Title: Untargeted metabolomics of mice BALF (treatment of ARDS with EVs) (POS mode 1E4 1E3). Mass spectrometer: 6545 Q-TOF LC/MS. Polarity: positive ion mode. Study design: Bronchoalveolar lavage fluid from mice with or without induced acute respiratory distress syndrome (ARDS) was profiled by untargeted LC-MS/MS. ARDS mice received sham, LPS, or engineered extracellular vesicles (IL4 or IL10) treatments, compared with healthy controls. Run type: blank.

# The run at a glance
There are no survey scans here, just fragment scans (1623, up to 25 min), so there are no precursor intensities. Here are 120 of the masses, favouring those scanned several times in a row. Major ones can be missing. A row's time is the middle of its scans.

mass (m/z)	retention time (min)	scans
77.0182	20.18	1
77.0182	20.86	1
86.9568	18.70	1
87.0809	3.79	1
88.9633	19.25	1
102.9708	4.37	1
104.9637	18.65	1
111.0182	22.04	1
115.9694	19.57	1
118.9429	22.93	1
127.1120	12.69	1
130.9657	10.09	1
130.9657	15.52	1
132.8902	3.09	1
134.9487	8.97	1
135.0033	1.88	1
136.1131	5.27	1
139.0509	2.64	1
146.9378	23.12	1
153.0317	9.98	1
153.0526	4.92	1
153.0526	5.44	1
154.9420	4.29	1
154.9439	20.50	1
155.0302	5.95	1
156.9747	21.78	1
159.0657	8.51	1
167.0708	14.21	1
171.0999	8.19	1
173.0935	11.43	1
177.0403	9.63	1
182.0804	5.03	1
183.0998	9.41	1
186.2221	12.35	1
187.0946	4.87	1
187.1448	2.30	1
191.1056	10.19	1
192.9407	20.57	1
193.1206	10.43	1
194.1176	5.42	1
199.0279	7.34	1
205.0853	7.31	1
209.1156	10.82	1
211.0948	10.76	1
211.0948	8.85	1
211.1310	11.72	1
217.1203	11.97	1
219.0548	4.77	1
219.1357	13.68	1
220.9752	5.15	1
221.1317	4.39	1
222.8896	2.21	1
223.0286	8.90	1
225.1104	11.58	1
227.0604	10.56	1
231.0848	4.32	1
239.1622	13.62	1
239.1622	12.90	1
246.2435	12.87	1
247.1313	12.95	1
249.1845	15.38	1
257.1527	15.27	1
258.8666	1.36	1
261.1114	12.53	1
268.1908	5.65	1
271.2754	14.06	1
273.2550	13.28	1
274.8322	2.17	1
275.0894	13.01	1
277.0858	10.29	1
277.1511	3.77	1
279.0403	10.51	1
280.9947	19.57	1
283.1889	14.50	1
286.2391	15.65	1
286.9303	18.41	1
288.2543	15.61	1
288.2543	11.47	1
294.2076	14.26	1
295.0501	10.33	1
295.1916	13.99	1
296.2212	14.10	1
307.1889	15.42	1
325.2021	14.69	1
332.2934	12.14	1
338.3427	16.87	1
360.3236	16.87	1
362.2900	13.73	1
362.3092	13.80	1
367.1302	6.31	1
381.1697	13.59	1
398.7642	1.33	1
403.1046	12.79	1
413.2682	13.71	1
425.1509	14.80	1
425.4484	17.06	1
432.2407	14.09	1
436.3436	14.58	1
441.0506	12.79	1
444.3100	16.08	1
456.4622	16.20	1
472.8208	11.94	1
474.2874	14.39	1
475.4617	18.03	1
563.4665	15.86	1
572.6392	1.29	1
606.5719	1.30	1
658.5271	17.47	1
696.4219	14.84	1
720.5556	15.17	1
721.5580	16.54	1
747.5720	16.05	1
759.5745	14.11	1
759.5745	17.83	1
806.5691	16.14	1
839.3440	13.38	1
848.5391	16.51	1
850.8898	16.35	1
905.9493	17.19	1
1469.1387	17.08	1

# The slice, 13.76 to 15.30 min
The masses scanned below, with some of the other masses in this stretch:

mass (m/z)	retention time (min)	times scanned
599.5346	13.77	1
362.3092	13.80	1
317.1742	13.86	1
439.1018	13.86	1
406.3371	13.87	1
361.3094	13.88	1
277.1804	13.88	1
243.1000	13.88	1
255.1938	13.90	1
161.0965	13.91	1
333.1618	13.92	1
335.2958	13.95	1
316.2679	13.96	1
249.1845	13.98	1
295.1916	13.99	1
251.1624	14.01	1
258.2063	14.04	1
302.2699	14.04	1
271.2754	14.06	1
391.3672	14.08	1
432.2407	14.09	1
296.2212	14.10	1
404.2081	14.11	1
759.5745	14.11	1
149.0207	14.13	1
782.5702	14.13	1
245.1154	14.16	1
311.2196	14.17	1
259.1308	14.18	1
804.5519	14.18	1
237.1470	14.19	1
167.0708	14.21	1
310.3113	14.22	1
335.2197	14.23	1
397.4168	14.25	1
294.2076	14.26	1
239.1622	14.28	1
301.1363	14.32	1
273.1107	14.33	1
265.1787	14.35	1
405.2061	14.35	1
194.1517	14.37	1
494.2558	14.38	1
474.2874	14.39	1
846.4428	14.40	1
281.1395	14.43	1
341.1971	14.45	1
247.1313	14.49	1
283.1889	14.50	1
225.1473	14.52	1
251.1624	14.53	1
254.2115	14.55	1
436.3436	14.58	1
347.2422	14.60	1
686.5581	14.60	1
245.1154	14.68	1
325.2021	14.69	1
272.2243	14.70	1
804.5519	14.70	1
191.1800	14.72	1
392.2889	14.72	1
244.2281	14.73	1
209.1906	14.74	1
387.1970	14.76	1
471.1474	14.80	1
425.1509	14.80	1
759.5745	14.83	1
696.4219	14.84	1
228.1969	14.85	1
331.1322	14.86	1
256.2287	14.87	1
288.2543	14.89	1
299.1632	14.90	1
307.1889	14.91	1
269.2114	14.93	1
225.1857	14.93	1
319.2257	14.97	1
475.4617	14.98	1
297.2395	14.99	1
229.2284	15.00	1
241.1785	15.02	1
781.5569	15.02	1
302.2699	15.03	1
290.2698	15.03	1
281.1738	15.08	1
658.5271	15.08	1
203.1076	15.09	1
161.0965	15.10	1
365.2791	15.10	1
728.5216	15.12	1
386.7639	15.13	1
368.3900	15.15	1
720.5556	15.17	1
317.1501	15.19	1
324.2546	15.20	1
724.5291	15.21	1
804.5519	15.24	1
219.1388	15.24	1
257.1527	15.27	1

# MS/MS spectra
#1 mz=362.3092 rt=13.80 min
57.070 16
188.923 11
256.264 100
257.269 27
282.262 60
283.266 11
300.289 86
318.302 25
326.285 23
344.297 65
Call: Mass differences fit H2O to 344.297, 2 H2O to 326.285. Ion formula C23H40NO2+; adduct and structure open. A better scan would help confirm this.

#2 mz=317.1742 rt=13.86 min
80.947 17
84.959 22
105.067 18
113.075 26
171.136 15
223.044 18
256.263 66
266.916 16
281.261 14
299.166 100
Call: Best ion formula, uncertain: C17H26NaO4+. This ion alone may not settle the call. Much of the strong signal is not assigned to this ion.

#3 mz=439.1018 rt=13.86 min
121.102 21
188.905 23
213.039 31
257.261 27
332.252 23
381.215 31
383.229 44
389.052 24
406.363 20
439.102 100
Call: Best ion formula, uncertain: C21H20NaO9+. A better scan would help confirm this. Much of the strong signal is not assigned to this ion.

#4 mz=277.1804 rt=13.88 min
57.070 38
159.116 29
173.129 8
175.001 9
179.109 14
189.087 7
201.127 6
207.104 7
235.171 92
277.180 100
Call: Mass differences fit C2H2O to 235.171. Best ion formula, uncertain: C17H25O3+. A better scan would help confirm this.

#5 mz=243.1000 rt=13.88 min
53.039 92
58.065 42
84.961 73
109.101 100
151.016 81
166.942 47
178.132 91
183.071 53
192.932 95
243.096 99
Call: No confident match or formula.

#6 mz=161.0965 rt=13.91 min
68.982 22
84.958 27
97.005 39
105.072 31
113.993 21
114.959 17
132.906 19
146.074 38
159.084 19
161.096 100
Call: Best ion formula, uncertain: C11H13O+. A better scan would help confirm this. Much of the strong signal is not assigned to this ion.

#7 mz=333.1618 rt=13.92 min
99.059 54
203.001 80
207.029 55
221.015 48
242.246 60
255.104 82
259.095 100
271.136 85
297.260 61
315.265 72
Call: Not annotated.

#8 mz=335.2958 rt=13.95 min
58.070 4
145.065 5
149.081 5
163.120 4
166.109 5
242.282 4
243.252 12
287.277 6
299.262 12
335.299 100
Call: No annotation.

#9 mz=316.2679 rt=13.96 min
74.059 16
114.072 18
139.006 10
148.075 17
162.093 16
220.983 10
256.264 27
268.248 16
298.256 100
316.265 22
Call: Mass differences fit H2O to 298.256. Formula candidates: C18H38NOS+, score 0.12.

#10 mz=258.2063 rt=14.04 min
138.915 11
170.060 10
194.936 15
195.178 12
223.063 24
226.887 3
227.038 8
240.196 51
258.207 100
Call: Mass differences fit H2O to 240.196. Best ion formula, uncertain: C14H28NO3+. A better scan would help confirm this.

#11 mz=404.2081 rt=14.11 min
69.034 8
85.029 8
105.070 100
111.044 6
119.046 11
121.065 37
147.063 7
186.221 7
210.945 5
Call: Ion C22H30NO6+, likely [M+NH4]+ of C22H26O6; structure open.
Candidates for C22H26O6 [M+NH4]+, with the chance of each:
  Cc1ccc(C2OC3COC(c4ccc(C)cc4)OC3C(C(O)CO)O2)cc1, p=0.28
  Cc1ccc(C2OCC(C(O)C(O)C3COC(c4ccc(C)cc4)O3)O2)cc1, p=0.09
  Cc1ccccc1C1OC2COC(c3ccccc3C)OC2C(C(O)CO)O1, p=0.04
  Cc1ccc(C2OCC(C3OC(c4ccc(C)cc4)OC3C(O)CO)O2)cc1, p=0.03
  none of these, p=0.56

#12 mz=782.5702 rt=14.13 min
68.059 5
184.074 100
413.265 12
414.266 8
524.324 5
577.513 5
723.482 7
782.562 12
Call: Likely the lipid PC 36:4 (C44H80NO8P, [M+H]+).

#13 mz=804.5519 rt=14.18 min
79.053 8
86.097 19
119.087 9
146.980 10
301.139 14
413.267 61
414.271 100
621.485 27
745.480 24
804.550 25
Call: Elutes with scan 12, and together they fit one molecule, C44H80NO8P, as [M+H]+ there and [M+Na]+ here. Mass differences fit C3H9N to 745.480. Likely the lipid PC 36:4 (C44H80NO8P, [M+Na]+). This ion alone may not settle the call.

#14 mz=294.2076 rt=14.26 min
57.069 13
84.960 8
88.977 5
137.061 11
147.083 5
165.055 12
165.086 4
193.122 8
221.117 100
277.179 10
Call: Ion formula C17H28NO3+; adduct and structure open.

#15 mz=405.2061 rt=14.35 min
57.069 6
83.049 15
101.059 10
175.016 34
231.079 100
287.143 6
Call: Formula candidates: C26H29O4+, score 0.45.

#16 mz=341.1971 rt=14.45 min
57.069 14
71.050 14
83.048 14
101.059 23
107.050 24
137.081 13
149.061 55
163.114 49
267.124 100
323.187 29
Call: Ion C18H29O6+, likely [M+H]+ of C18H28O6; structure open. Class: Benzene and substituted derivatives.
Candidates for C18H28O6 [M+H]+, with the chance of each:
  CC(C)(C)c1cc(CCC(=O)OCC(CO)(CO)CO)ccc1O (in silico), p=0.21
  none of these, p=0.79

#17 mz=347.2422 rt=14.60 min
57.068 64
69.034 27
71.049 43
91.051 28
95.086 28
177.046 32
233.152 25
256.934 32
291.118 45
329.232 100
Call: Mass differences fit H2O to 329.232.

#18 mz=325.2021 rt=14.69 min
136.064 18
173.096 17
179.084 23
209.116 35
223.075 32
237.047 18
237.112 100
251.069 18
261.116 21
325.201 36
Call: No annotation.

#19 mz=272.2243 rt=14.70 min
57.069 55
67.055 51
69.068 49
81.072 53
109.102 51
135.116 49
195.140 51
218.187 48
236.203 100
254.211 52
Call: Ion C15H30NO3+, likely [M+H]+ of C15H29NO3; structure open.
Candidates for C15H29NO3 [M+H]+, with the chance of each:
  15-amino-15-oxopentadecanoic acid, NC(=O)CCCCCCCCCCCCCC(=O)O (in silico), p=0.11
  none of these, p=0.89

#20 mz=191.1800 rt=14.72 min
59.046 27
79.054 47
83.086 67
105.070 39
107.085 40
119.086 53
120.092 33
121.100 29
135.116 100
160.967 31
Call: Ion formula C14H23+; adduct and structure open.

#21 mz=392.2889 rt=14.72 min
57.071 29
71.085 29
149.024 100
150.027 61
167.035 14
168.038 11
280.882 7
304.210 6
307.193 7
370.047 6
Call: Not annotated.

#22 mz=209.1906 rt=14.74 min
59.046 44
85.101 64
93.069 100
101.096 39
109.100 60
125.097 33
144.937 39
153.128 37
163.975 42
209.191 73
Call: Ion formula C14H25O+; adduct and structure open.

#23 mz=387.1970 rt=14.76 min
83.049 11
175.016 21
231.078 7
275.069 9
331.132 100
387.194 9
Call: Mass differences fit C4H8 to 331.132. Best ion formula, uncertain: C19H32O6P+.
Candidates for C19H31O6P [M+H]+, with the chance of each:
  CC(C)(C)c1ccc(OP2(=O)OCC(CO)(CO)CO2)c(C(C)(C)C)c1 (in silico), p=0.18
  none of these, p=0.82

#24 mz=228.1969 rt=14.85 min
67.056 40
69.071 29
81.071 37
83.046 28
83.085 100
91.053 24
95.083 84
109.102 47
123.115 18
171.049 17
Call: Ion formula C13H26NO2+; adduct and structure open.

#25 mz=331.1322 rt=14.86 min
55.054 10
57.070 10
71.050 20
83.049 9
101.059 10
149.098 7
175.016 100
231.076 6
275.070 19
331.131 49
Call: Mass differences fit C4H8 to 275.070. Formula candidates: C14H23N2O5S+, score 0.10.

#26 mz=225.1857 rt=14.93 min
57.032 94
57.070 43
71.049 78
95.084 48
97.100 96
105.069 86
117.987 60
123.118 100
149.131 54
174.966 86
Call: Ion formula C14H25O2+; adduct and structure open.

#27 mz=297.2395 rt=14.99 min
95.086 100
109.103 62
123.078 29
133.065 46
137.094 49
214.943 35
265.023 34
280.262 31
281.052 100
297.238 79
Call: Unassigned.

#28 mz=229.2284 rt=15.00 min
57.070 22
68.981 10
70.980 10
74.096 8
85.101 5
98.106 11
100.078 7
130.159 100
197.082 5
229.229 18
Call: Formula candidates: C13H29N2O+, score 0.20.

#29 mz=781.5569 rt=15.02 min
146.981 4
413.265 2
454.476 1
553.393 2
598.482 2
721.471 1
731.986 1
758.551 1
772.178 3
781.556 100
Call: Tentatively the lipid PC 34:2 (C42H80NO8P, [M+Na]+). What was isolated is the M+1 isotope of that ion.

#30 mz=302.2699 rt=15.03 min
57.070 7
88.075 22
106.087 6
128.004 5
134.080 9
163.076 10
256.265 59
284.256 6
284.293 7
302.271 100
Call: Ion C17H36NO3+, likely [M+H]+ of C17H35NO3; structure open. Class: Carboxylic acids and derivatives.

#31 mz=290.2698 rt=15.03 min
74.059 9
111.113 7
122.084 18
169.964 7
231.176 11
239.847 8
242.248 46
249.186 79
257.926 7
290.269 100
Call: Best ion formula, uncertain: C16H36NO3+. A better scan would help confirm this.

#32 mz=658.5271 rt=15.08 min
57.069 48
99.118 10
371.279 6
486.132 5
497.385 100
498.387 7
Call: [M+NH4]+ of C37H68O8; a weak lead is CCCCC(CC)C(=O)OCC(COC(=O)C(CC)CCCC)(COC(=O)C(CC)CCCC)COC(=O)C(CC)CCCC or something close to it. Class: Carboxylic acids and derivatives.
Candidates for C37H68O8 [M+NH4]+, with the chance of each:
  CCCCC(CC)C(=O)OCC(COC(=O)C(CC)CCCC)(COC(=O)C(CC)CCCC)COC(=O)C(CC)CCCC, p=0.25
  CCCC(CCC)C(=O)OCC(COC(=O)C(CCC)CCC)(COC(=O)C(CCC)CCC)COC(=O)C(CCC)CCC, p=0.13
  CC(C)C(C(=O)OCC(COC(=O)C(C(C)C)C(C)C)(COC(=O)C(C(C)C)C(C)C)COC(=O)C(C(C)C)C(C)C)C(C)C, p=0.05
  [3-octanoyloxy-2,2-bis(octanoyloxymethyl)propyl] octanoate, CCCCCCCC(=O)OCC(COC(=O)CCCCCCC)(COC(=O)CCCCCCC)COC(=O)CCCCCCC, p=0.04
  none of these, p=0.53

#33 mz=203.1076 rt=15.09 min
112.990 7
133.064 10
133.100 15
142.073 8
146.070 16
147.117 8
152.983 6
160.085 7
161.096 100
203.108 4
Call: Mass differences fit C2H2O to 161.096. Ion C13H15O2+, likely [M+H]+ of C13H14O2; structure open. A better scan would help confirm this.
Candidates for C13H14O2 [M+H]+, with the chance of each:
  octadecanoyl-[ACP], C=C(C)C1Cc2cc(C(C)=O)ccc2O1, p=0.18
  CC1=CC2CC3C=CC(=O)C3(C)C2C1=O, p=0.04
  none of these, p=0.78

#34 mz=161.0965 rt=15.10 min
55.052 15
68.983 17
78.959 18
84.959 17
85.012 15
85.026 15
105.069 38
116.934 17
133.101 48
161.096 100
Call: Mass differences fit CO to 133.101. Best ion formula, uncertain: C11H13O+.

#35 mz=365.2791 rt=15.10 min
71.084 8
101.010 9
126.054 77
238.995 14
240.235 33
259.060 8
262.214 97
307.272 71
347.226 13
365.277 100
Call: [M+Na]+ of C19H38N2O3; probably Lauramidopropyl betaine, CCCCCCCCCCCC(=O)NCCC[N+](C)(C)CC(=O)[O-] or a near isomer. Class: Carboxylic acids and derivatives.

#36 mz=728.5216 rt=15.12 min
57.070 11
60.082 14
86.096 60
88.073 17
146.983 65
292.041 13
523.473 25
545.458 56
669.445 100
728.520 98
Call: Mass differences fit C3H9N to 669.445. Best ion formula, uncertain: C38H76NNaO8P+. Class: Glycerophospholipids.

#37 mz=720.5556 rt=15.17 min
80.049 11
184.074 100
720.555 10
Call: Lipid: PC 31:0 (C39H78NO8P, [M+H]+).

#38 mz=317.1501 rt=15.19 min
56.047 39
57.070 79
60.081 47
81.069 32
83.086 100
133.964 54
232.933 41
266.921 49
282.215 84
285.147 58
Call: Not annotated.

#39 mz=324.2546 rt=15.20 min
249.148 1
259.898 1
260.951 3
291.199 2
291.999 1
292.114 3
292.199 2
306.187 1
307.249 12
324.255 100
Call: Formula candidates: C19H34NO3+, score 0.08.

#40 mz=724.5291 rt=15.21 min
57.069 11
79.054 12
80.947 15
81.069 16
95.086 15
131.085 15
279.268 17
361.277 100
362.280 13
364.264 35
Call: Ion C41H75NO7P+, likely [M+H]+ of C41H74NO7P; structure open. Class: Glycerophospholipids.

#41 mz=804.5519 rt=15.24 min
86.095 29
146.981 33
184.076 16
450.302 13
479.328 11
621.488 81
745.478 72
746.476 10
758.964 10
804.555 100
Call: Mass differences fit C3H9N to 745.478. Tentatively the lipid PC 36:4 (C44H80NO8P, [M+Na]+).

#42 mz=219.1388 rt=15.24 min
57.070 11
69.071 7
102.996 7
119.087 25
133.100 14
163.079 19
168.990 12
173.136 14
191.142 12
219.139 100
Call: Mass differences fit CO to 191.142. Best ion formula, uncertain: C14H19O2+.

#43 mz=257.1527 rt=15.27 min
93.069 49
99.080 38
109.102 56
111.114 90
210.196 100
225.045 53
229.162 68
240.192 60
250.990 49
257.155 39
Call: Ion formula C15H22NaO2+; adduct and structure open. This ion alone may not settle the call. Much of the strong signal is not assigned to this ion.

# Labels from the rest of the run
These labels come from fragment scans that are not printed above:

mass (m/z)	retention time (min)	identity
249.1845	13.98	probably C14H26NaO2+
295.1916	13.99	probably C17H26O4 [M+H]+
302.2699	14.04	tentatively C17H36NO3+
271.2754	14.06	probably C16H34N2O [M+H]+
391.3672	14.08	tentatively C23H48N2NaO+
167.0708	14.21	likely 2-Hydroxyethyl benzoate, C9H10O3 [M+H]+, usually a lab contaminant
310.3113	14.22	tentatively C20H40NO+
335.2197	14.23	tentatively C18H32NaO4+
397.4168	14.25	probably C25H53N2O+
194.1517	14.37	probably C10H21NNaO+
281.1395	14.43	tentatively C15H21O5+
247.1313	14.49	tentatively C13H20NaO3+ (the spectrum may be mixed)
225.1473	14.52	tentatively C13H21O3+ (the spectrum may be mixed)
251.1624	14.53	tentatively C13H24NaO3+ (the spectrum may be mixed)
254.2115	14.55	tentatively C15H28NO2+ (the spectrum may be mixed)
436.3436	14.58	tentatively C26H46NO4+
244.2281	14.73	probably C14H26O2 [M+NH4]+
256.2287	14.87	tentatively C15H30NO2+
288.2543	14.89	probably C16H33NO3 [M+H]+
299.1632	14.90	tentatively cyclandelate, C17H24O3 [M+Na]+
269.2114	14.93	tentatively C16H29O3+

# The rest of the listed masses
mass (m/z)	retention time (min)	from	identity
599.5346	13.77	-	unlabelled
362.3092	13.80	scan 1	probably C23H40NO2+
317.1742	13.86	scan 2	tentatively C17H26NaO4+ (the spectrum may be mixed)
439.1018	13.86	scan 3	tentatively C21H20NaO9+ (the spectrum may be mixed)
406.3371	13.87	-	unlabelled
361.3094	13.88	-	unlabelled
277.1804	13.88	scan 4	tentatively C17H25O3+
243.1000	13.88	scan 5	unlabelled
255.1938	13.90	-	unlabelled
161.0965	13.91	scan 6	tentatively C11H13O+ (the spectrum may be mixed)
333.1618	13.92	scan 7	unlabelled
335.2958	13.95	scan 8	unlabelled
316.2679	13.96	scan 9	unlabelled
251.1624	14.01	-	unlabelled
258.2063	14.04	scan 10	tentatively C14H28NO3+
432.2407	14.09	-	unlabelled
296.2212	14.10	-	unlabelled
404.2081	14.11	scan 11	probably C22H26O6 [M+NH4]+
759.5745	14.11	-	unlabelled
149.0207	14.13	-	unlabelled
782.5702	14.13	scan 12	likely PC 36:4, C44H80NO8P [M+H]+
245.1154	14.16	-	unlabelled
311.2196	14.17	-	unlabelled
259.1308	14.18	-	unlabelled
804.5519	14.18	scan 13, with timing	probably [M+Na]+ of the molecule that gives 782.5702 (likely PC 36:4)
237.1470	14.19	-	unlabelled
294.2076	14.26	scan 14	C17H28NO3+
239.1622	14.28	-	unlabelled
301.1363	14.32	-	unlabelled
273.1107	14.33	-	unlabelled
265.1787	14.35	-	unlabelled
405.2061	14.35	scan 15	unlabelled
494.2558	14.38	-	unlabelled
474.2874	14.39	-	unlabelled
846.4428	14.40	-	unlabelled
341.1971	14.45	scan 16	probably C18H28O6 [M+H]+
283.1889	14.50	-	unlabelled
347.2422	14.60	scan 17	unlabelled
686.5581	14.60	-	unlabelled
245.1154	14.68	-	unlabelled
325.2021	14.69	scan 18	unlabelled
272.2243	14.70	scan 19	probably C15H29NO3 [M+H]+
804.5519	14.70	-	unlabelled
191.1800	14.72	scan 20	C14H23+
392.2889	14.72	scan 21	unlabelled
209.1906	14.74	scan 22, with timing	probably [M+H-H2O]+ of the molecule that gives 244.2281 (C14H26O2)
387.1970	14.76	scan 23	tentatively C19H32O6P+
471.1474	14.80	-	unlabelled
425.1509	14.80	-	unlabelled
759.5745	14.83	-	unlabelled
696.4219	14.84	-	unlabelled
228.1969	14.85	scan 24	C13H26NO2+
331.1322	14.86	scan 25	unlabelled
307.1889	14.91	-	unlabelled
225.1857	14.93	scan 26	C14H25O2+
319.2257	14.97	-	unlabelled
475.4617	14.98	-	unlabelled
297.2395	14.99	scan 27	unlabelled
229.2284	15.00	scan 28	unlabelled
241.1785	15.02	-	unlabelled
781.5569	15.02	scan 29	perhaps an isotope peak of C42H80NNaO8P+
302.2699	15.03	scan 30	probably C17H35NO3 [M+H]+
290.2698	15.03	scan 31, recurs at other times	tentatively C16H36NO3+ (perhaps background, or a peak's tail)
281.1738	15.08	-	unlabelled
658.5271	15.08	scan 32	tentatively CCCCC(CC)C(=O)OCC(COC(=O)C(CC)CCCC)(COC(=O)C(CC)CCCC)COC(=O)C(CC)CCCC or an isomer, C37H68O8 [M+NH4]+, usually a lab contaminant
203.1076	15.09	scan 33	probably C13H14O2 [M+H]+
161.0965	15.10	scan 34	tentatively C11H13O+
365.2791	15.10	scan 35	likely Lauramidopropyl betaine or an isomer, C19H38N2O3 [M+Na]+, usually a lab contaminant
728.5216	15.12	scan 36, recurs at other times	tentatively C38H76NNaO8P+ (perhaps background, or a peak's tail)
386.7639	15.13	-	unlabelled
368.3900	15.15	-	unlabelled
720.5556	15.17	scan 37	PC 31:0, C39H78NO8P [M+H]+
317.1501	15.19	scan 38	unlabelled
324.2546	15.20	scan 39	unlabelled
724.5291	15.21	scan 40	probably C41H74NO7P [M+H]+
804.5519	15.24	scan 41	tentatively PC 36:4, C44H80NO8P [M+Na]+
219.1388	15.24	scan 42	tentatively C14H19O2+
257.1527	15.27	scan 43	probably C15H22NaO2+ (the spectrum may be mixed)

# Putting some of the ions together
- At 14.13 min, 2 masses probably come from one molecule, likely PC 36:4 (C44H80NO8P): 782.5702 [M+H]+ and 804.5519 [M+Na]+.
- At 14.73 min, 2 masses probably come from one molecule, C14H26O2: 244.2281 [M+NH4]+ and 209.1906 [M+H-H2O]+.